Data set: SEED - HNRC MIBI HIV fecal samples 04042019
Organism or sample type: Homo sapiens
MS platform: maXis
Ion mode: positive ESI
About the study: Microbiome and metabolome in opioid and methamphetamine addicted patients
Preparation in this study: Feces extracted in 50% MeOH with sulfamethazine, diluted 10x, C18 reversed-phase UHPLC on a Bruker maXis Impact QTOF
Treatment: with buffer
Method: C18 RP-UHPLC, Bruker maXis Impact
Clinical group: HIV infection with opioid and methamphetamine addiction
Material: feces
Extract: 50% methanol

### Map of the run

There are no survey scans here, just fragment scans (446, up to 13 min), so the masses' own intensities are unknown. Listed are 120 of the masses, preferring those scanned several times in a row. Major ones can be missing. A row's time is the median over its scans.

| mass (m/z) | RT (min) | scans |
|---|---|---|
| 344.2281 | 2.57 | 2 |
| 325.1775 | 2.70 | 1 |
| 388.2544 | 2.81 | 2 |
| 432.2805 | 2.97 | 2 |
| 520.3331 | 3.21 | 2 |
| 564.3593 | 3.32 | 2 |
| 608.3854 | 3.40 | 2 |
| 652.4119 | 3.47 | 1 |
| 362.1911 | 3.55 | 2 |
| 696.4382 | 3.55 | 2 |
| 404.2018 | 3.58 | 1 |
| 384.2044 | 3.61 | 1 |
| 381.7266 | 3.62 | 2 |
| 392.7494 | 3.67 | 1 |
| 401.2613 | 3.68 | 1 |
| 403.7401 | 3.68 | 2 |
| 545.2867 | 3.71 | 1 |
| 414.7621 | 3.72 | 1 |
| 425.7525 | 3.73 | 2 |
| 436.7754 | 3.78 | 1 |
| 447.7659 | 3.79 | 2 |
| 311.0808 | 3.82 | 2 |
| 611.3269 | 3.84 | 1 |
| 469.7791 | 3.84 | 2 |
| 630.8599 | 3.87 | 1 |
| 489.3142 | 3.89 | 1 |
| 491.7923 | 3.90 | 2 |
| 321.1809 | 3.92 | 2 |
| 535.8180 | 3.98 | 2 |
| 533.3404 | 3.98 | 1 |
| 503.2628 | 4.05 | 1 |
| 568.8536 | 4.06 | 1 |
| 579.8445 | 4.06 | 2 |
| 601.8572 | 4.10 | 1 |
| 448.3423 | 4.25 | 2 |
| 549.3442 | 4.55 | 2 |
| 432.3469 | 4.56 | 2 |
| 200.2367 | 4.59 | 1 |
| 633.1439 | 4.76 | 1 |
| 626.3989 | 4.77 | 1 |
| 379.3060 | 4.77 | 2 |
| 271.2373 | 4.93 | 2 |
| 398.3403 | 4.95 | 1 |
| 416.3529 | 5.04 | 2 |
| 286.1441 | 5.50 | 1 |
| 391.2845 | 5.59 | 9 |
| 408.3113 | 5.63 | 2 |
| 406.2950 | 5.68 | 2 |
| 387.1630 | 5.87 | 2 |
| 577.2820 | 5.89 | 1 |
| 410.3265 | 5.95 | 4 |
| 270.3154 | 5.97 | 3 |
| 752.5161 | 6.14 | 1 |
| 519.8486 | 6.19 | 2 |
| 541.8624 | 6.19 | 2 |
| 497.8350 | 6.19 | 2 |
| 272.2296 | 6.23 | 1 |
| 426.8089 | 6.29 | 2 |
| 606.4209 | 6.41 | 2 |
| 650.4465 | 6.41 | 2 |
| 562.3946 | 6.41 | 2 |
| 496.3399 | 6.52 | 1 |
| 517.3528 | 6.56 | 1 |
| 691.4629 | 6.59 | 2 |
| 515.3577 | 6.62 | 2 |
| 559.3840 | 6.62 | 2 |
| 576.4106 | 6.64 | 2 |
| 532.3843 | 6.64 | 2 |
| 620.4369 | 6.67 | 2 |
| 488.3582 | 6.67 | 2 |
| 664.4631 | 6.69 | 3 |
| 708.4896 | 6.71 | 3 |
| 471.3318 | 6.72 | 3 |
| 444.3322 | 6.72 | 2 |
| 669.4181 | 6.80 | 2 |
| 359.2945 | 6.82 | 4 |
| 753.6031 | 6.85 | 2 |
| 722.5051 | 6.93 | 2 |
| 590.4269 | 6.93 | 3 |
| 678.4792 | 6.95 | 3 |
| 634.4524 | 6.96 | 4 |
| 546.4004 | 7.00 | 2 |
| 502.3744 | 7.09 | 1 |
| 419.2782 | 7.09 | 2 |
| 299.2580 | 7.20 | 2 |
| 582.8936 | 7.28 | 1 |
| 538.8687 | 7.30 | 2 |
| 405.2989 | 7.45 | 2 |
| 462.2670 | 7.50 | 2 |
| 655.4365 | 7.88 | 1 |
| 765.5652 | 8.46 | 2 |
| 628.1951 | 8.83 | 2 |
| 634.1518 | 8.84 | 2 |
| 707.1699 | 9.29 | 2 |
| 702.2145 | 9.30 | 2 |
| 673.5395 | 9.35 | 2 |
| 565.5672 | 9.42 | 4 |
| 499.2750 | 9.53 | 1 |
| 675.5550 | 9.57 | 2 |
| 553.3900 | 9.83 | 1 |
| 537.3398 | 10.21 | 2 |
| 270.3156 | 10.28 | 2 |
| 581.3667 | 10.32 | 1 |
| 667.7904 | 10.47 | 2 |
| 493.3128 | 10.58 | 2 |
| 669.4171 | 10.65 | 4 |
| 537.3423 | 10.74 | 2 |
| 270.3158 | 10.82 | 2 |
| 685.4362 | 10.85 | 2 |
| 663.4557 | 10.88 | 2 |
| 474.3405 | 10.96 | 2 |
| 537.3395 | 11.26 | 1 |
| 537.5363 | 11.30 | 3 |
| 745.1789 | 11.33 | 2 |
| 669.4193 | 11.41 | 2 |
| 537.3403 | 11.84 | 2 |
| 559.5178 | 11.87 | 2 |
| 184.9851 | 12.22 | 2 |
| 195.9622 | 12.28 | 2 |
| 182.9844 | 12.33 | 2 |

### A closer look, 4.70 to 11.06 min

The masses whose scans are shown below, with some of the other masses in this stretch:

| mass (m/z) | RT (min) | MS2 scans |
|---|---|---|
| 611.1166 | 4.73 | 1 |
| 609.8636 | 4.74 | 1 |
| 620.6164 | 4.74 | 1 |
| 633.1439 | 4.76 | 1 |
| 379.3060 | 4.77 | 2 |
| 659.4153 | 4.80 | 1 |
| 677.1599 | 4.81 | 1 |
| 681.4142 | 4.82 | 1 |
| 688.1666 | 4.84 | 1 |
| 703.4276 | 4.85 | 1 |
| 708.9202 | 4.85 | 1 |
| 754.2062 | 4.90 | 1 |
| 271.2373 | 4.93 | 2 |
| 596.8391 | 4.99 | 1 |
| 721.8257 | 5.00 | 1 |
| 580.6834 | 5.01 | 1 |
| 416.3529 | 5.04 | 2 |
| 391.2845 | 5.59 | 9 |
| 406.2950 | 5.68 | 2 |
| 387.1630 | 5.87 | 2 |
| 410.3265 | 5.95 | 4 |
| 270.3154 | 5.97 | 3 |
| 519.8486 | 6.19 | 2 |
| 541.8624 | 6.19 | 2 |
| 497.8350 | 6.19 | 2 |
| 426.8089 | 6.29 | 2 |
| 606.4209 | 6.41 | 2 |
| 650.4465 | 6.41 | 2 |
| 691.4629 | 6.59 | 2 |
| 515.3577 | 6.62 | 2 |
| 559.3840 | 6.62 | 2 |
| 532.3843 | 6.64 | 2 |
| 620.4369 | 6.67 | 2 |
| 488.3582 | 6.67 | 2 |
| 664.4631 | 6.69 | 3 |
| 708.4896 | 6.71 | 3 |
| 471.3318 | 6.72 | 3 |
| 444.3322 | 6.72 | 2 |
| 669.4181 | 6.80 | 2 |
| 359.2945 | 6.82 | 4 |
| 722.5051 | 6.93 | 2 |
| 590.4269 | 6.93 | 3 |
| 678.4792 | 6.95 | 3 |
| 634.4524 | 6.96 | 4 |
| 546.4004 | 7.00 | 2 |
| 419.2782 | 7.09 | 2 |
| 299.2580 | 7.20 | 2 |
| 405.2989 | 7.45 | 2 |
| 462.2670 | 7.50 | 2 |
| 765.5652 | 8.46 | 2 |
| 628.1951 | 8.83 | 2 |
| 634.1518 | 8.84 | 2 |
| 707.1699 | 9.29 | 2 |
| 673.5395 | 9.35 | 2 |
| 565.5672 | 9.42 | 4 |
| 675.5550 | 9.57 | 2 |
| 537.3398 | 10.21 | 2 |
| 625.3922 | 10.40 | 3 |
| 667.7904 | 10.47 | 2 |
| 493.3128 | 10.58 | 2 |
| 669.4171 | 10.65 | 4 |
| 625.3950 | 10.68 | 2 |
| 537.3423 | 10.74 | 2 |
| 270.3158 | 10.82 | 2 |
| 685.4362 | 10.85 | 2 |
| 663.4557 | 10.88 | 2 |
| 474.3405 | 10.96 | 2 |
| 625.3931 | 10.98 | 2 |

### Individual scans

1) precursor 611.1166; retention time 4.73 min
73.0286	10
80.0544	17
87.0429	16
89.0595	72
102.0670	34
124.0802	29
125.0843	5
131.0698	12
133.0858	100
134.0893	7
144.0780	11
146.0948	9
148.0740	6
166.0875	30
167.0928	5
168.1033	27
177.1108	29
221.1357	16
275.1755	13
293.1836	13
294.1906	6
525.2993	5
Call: By mass alone: 131.0698 C6H11O3+, 89.0595 C4H9O2+, 73.0286 C3H5O2+. Possible markers: 89.0595 (polyethylene glycol unit).

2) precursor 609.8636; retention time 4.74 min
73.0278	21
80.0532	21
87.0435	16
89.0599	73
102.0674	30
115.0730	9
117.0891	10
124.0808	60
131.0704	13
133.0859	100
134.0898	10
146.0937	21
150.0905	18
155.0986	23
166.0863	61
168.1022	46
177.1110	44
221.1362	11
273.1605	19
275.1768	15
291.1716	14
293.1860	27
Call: By mass alone: 150.0905 C9H12NO+, 89.0599 C4H9O2+, 87.0435 C4H7O2+, 73.0278 C3H5O2+. Possible markers: 89.0599 (polyethylene glycol unit).

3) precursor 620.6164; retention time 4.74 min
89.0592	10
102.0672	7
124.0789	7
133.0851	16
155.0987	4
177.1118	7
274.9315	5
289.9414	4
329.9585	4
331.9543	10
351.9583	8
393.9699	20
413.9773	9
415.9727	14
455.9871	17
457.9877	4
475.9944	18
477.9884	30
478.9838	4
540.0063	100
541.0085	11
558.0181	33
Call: Likely inorganic or metal-containing ion.

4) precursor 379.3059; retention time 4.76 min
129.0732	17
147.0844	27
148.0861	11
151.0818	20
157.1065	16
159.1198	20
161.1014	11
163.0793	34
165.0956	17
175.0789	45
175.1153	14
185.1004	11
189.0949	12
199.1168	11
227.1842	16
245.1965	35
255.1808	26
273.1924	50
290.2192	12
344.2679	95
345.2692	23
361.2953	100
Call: Precursor loses H2O + NH3 to 344.2679.

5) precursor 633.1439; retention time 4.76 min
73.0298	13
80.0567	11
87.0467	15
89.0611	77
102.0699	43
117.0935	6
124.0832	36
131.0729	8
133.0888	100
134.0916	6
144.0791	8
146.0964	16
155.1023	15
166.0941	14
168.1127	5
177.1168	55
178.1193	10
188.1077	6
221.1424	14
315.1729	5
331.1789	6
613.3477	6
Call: By mass alone: 168.1127 C8H14N3O+, 146.0964 C10H12N+.

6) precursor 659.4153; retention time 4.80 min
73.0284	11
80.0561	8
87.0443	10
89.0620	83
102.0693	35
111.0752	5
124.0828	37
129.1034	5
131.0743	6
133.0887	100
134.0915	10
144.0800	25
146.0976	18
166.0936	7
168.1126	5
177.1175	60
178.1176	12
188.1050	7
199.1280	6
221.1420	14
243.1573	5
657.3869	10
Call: By mass alone: 168.1126 C8H14N3O+, 144.0800 C10H10N+, 87.0443 C4H7O2+, 73.0284 C3H5O2+.

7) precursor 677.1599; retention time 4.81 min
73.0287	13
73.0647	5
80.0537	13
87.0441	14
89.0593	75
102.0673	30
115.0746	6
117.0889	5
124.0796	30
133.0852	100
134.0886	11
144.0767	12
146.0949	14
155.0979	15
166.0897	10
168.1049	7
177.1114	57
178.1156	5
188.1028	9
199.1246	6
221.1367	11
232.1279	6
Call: By mass alone: 115.0746 C6H11O2+, 89.0593 C4H9O2+, 87.0441 C4H7O2+, 73.0287 C3H5O2+. Possible markers: 89.0593 (polyethylene glycol unit).

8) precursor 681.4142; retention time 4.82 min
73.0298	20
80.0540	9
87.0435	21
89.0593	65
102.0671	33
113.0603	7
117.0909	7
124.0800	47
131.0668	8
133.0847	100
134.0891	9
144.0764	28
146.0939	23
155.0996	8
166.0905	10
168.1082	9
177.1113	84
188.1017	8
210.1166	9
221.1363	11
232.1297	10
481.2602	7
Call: By mass alone: 144.0764 C5H10N3O2+, 117.0909 C6H13O2+, 89.0593 C4H9O2+, 87.0435 C4H7O2+. Possible markers: 89.0593 (polyethylene glycol unit).

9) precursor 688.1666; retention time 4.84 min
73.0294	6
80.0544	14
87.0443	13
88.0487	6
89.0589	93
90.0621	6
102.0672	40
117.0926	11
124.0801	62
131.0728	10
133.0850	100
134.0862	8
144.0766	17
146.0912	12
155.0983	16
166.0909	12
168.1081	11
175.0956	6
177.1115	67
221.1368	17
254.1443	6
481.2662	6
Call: By mass alone: 144.0766 C5H10N3O2+, 89.0589 C4H9O2+, 87.0443 C4H7O2+. Possible markers: 89.0589 (polyethylene glycol unit).

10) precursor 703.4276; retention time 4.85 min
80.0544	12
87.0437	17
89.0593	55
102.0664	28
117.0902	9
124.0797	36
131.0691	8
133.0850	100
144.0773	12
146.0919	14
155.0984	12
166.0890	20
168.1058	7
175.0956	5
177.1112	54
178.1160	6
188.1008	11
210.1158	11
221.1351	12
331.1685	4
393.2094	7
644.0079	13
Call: By mass alone: 146.0919 C5H12N3O2+, 117.0902 C6H13O2+, 89.0593 C4H9O2+, 87.0437 C4H7O2+. Possible markers: 89.0593 (polyethylene glycol unit).

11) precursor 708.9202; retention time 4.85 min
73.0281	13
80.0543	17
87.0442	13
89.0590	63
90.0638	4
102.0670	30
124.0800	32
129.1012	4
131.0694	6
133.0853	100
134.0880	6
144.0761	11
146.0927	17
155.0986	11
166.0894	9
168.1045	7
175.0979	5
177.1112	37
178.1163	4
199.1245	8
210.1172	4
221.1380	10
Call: By mass alone: 144.0761 C5H10N3O2+, 89.0590 C4H9O2+, 87.0442 C4H7O2+, 73.0281 C3H5O2+. Possible markers: 89.0590 (polyethylene glycol unit).

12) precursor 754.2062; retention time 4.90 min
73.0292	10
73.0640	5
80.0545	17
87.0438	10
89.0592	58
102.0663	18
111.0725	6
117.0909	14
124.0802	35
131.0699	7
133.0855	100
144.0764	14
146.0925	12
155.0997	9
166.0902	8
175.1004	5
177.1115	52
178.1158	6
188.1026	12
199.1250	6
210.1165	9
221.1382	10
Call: By mass alone: 144.0764 C5H10N3O2+, 131.0699 C6H11O3+, 117.0909 C6H13O2+, 89.0592 C4H9O2+, 87.0438 C4H7O2+. Possible markers: 89.0592 (polyethylene glycol unit).

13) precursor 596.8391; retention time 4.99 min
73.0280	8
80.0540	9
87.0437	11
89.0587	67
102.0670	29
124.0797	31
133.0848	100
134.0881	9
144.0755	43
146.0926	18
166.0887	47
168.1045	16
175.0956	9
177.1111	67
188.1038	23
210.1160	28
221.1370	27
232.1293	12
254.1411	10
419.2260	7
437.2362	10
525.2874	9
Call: By mass alone: 87.0437 C4H7O2+, 73.0280 C3H5O2+.

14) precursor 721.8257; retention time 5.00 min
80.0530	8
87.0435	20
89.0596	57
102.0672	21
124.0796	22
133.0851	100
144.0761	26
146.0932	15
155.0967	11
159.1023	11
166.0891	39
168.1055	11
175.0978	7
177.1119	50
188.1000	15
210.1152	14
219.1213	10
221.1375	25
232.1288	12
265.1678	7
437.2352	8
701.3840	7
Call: By mass alone: 144.0761 C5H10N3O2+, 89.0596 C4H9O2+, 87.0435 C4H7O2+. Possible markers: 89.0596 (polyethylene glycol unit).

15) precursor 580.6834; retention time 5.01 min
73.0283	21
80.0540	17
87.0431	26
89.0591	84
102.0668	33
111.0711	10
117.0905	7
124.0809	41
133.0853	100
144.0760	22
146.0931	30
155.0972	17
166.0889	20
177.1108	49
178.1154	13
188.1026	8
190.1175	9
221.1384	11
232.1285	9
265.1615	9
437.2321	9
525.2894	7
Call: By mass alone: 144.0760 C5H10N3O2+, 117.0905 C6H13O2+, 89.0591 C4H9O2+, 73.0283 C3H5O2+. Possible markers: 89.0591 (polyethylene glycol unit).

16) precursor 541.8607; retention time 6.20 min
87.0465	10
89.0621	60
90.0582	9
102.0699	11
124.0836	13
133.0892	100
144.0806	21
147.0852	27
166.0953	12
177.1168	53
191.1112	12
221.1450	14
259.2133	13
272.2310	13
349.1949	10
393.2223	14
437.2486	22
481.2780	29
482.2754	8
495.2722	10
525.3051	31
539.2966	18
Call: By mass alone: 144.0806 C10H10N+.

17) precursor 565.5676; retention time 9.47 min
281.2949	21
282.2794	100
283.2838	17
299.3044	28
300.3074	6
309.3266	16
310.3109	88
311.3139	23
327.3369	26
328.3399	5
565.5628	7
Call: Composition C36H73N2O2+; not identified further.

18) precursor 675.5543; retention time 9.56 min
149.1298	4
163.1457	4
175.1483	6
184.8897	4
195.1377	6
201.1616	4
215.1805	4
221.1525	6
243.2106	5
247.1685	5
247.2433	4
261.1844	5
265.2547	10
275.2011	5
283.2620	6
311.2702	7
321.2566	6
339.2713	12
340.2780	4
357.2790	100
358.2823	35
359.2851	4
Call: Best ion formula, uncertain: C42H75O6+. A better scan would help confirm this.

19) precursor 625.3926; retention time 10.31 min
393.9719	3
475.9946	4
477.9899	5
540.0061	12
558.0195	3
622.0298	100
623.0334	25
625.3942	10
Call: Best ion formula, uncertain: C32H58NaO10+. This ion alone may not settle the call. Some main peaks are unassigned, so the spectrum may be mixed.

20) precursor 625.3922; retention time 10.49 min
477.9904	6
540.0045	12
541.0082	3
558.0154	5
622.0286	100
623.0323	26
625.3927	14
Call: Best ion formula, uncertain: C32H58NaO10+. This ion alone may not settle the call. Some main peaks are unassigned, so the spectrum may be mixed.

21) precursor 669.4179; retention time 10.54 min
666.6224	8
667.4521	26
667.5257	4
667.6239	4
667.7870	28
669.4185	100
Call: Best ion formula, uncertain: C34H62NaO11+. This ion alone may not settle the call.

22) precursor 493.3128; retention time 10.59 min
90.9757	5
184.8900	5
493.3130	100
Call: Best ion formula, uncertain: C26H46NaO7+. This ion alone may not settle the call.

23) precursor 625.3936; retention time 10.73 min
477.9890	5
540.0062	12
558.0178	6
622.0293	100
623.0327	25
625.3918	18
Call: Composition C32H58NaO10+; not identified further. This ion alone may not settle the call. Some main peaks are unassigned, so the spectrum may be mixed.

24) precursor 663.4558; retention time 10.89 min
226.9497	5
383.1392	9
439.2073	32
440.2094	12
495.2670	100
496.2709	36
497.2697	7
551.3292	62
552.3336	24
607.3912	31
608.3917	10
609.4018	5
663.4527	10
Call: Composition C42H64O4P+; not identified further.

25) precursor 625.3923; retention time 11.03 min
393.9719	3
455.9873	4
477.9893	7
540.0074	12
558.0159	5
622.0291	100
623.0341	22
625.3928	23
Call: Composition C32H58NaO10+; not identified further. This ion alone may not settle the call. Some main peaks are unassigned, so the spectrum may be mixed.

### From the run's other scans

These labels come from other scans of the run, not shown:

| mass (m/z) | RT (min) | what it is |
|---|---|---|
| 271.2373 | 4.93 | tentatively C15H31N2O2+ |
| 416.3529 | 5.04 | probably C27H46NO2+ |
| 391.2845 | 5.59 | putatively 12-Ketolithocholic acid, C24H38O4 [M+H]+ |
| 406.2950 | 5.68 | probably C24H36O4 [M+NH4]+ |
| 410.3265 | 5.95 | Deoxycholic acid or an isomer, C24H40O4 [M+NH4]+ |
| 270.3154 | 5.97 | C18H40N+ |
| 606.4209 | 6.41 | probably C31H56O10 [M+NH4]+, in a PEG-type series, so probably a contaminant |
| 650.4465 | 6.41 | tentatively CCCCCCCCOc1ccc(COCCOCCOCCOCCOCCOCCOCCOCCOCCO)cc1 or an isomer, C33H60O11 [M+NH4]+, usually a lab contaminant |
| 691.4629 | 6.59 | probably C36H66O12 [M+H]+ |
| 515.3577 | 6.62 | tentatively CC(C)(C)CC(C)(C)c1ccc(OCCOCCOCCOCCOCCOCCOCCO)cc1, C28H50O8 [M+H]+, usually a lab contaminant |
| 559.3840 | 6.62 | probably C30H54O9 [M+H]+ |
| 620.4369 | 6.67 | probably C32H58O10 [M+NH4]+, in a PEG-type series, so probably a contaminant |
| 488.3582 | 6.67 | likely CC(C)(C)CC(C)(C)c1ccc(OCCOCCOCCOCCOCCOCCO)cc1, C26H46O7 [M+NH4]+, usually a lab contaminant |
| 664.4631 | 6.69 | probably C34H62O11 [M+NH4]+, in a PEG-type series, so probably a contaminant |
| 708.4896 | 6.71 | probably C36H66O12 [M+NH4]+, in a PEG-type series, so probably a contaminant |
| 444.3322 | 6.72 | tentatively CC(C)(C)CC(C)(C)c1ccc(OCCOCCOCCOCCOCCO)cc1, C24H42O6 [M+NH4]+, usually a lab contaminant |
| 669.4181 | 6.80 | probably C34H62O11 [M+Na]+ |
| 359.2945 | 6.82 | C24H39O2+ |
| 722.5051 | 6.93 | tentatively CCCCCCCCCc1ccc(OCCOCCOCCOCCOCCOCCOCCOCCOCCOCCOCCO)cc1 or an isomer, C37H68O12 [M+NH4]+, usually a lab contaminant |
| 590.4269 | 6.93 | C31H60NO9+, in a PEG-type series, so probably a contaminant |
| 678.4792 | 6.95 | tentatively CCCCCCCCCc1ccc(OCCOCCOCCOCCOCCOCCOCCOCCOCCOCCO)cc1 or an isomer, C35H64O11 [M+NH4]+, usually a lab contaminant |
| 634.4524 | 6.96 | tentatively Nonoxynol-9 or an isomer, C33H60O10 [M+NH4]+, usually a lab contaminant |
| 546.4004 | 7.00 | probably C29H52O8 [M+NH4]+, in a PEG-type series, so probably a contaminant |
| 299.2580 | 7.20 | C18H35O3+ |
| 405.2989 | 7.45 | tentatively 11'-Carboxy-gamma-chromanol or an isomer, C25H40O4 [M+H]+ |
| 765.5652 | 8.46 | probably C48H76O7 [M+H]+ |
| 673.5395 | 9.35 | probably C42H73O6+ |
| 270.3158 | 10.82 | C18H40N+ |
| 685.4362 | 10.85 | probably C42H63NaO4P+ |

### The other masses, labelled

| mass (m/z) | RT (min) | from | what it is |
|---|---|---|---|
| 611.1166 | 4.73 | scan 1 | no label |
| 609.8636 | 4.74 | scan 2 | no label |
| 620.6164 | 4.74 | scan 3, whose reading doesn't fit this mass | no label |
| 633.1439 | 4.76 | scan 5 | no label |
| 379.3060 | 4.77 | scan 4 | no label |
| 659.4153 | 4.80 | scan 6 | no label |
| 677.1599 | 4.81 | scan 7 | no label |
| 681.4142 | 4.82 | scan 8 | no label |
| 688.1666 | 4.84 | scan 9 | no label |
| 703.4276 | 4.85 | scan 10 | no label |
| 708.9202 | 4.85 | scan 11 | no label |
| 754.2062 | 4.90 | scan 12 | no label |
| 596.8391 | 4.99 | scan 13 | no label |
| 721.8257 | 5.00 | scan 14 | no label |
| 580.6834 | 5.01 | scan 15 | no label |
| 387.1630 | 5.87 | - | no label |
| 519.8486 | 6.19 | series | likely a PEG-type polymer or detergent, one of a series 44.026 Da apart in neutral mass |
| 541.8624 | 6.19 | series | likely a PEG-type polymer or detergent, one of a series 44.026 Da apart in neutral mass |
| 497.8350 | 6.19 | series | likely a PEG-type polymer or detergent, one of a series 44.026 Da apart in neutral mass |
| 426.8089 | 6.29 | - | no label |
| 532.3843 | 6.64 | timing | probably [M+NH4]+ of the molecule that gives 515.3577 (C28H50O8), usually a lab contaminant |
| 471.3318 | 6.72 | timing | probably [M+H]+ of the molecule that gives 488.3582 (C26H46O7), usually a lab contaminant |
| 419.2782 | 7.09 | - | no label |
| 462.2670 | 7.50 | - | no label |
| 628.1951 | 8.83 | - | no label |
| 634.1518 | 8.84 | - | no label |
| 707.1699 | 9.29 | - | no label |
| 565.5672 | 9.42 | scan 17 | probably C36H73N2O2+ |
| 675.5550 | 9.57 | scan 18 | tentatively C42H75O6+ |
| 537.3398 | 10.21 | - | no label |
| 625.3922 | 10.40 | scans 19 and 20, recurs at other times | tentatively C32H58NaO10+ (the spectrum may be mixed) (perhaps background, or a peak's tail) |
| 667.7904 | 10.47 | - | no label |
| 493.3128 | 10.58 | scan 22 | tentatively C26H46NaO7+ |
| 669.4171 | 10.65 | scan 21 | tentatively C34H62NaO11+ |
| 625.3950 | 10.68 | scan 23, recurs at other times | probably C32H58NaO10+ (the spectrum may be mixed) (perhaps background, or a peak's tail) |
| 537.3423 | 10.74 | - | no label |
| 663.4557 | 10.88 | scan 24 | probably C42H64O4P+ |
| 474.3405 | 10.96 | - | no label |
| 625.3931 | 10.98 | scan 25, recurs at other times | probably C32H58NaO10+ (the spectrum may be mixed) (perhaps background, or a peak's tail) |

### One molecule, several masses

- At 6.62 min, 2 masses probably come from one molecule, tentatively CC(C)(C)CC(C)(C)c1ccc(OCCOCCOCCOCCOCCOCCOCCO)cc1 (C28H50O8), usually a lab contaminant: 515.3577 [M+H]+ and 532.3843 [M+NH4]+.
- At 6.67 min, 2 masses probably come from one molecule, likely CC(C)(C)CC(C)(C)c1ccc(OCCOCCOCCOCCOCCOCCO)cc1 (C26H46O7), usually a lab contaminant: 488.3582 [M+NH4]+ and 471.3318 [M+H]+.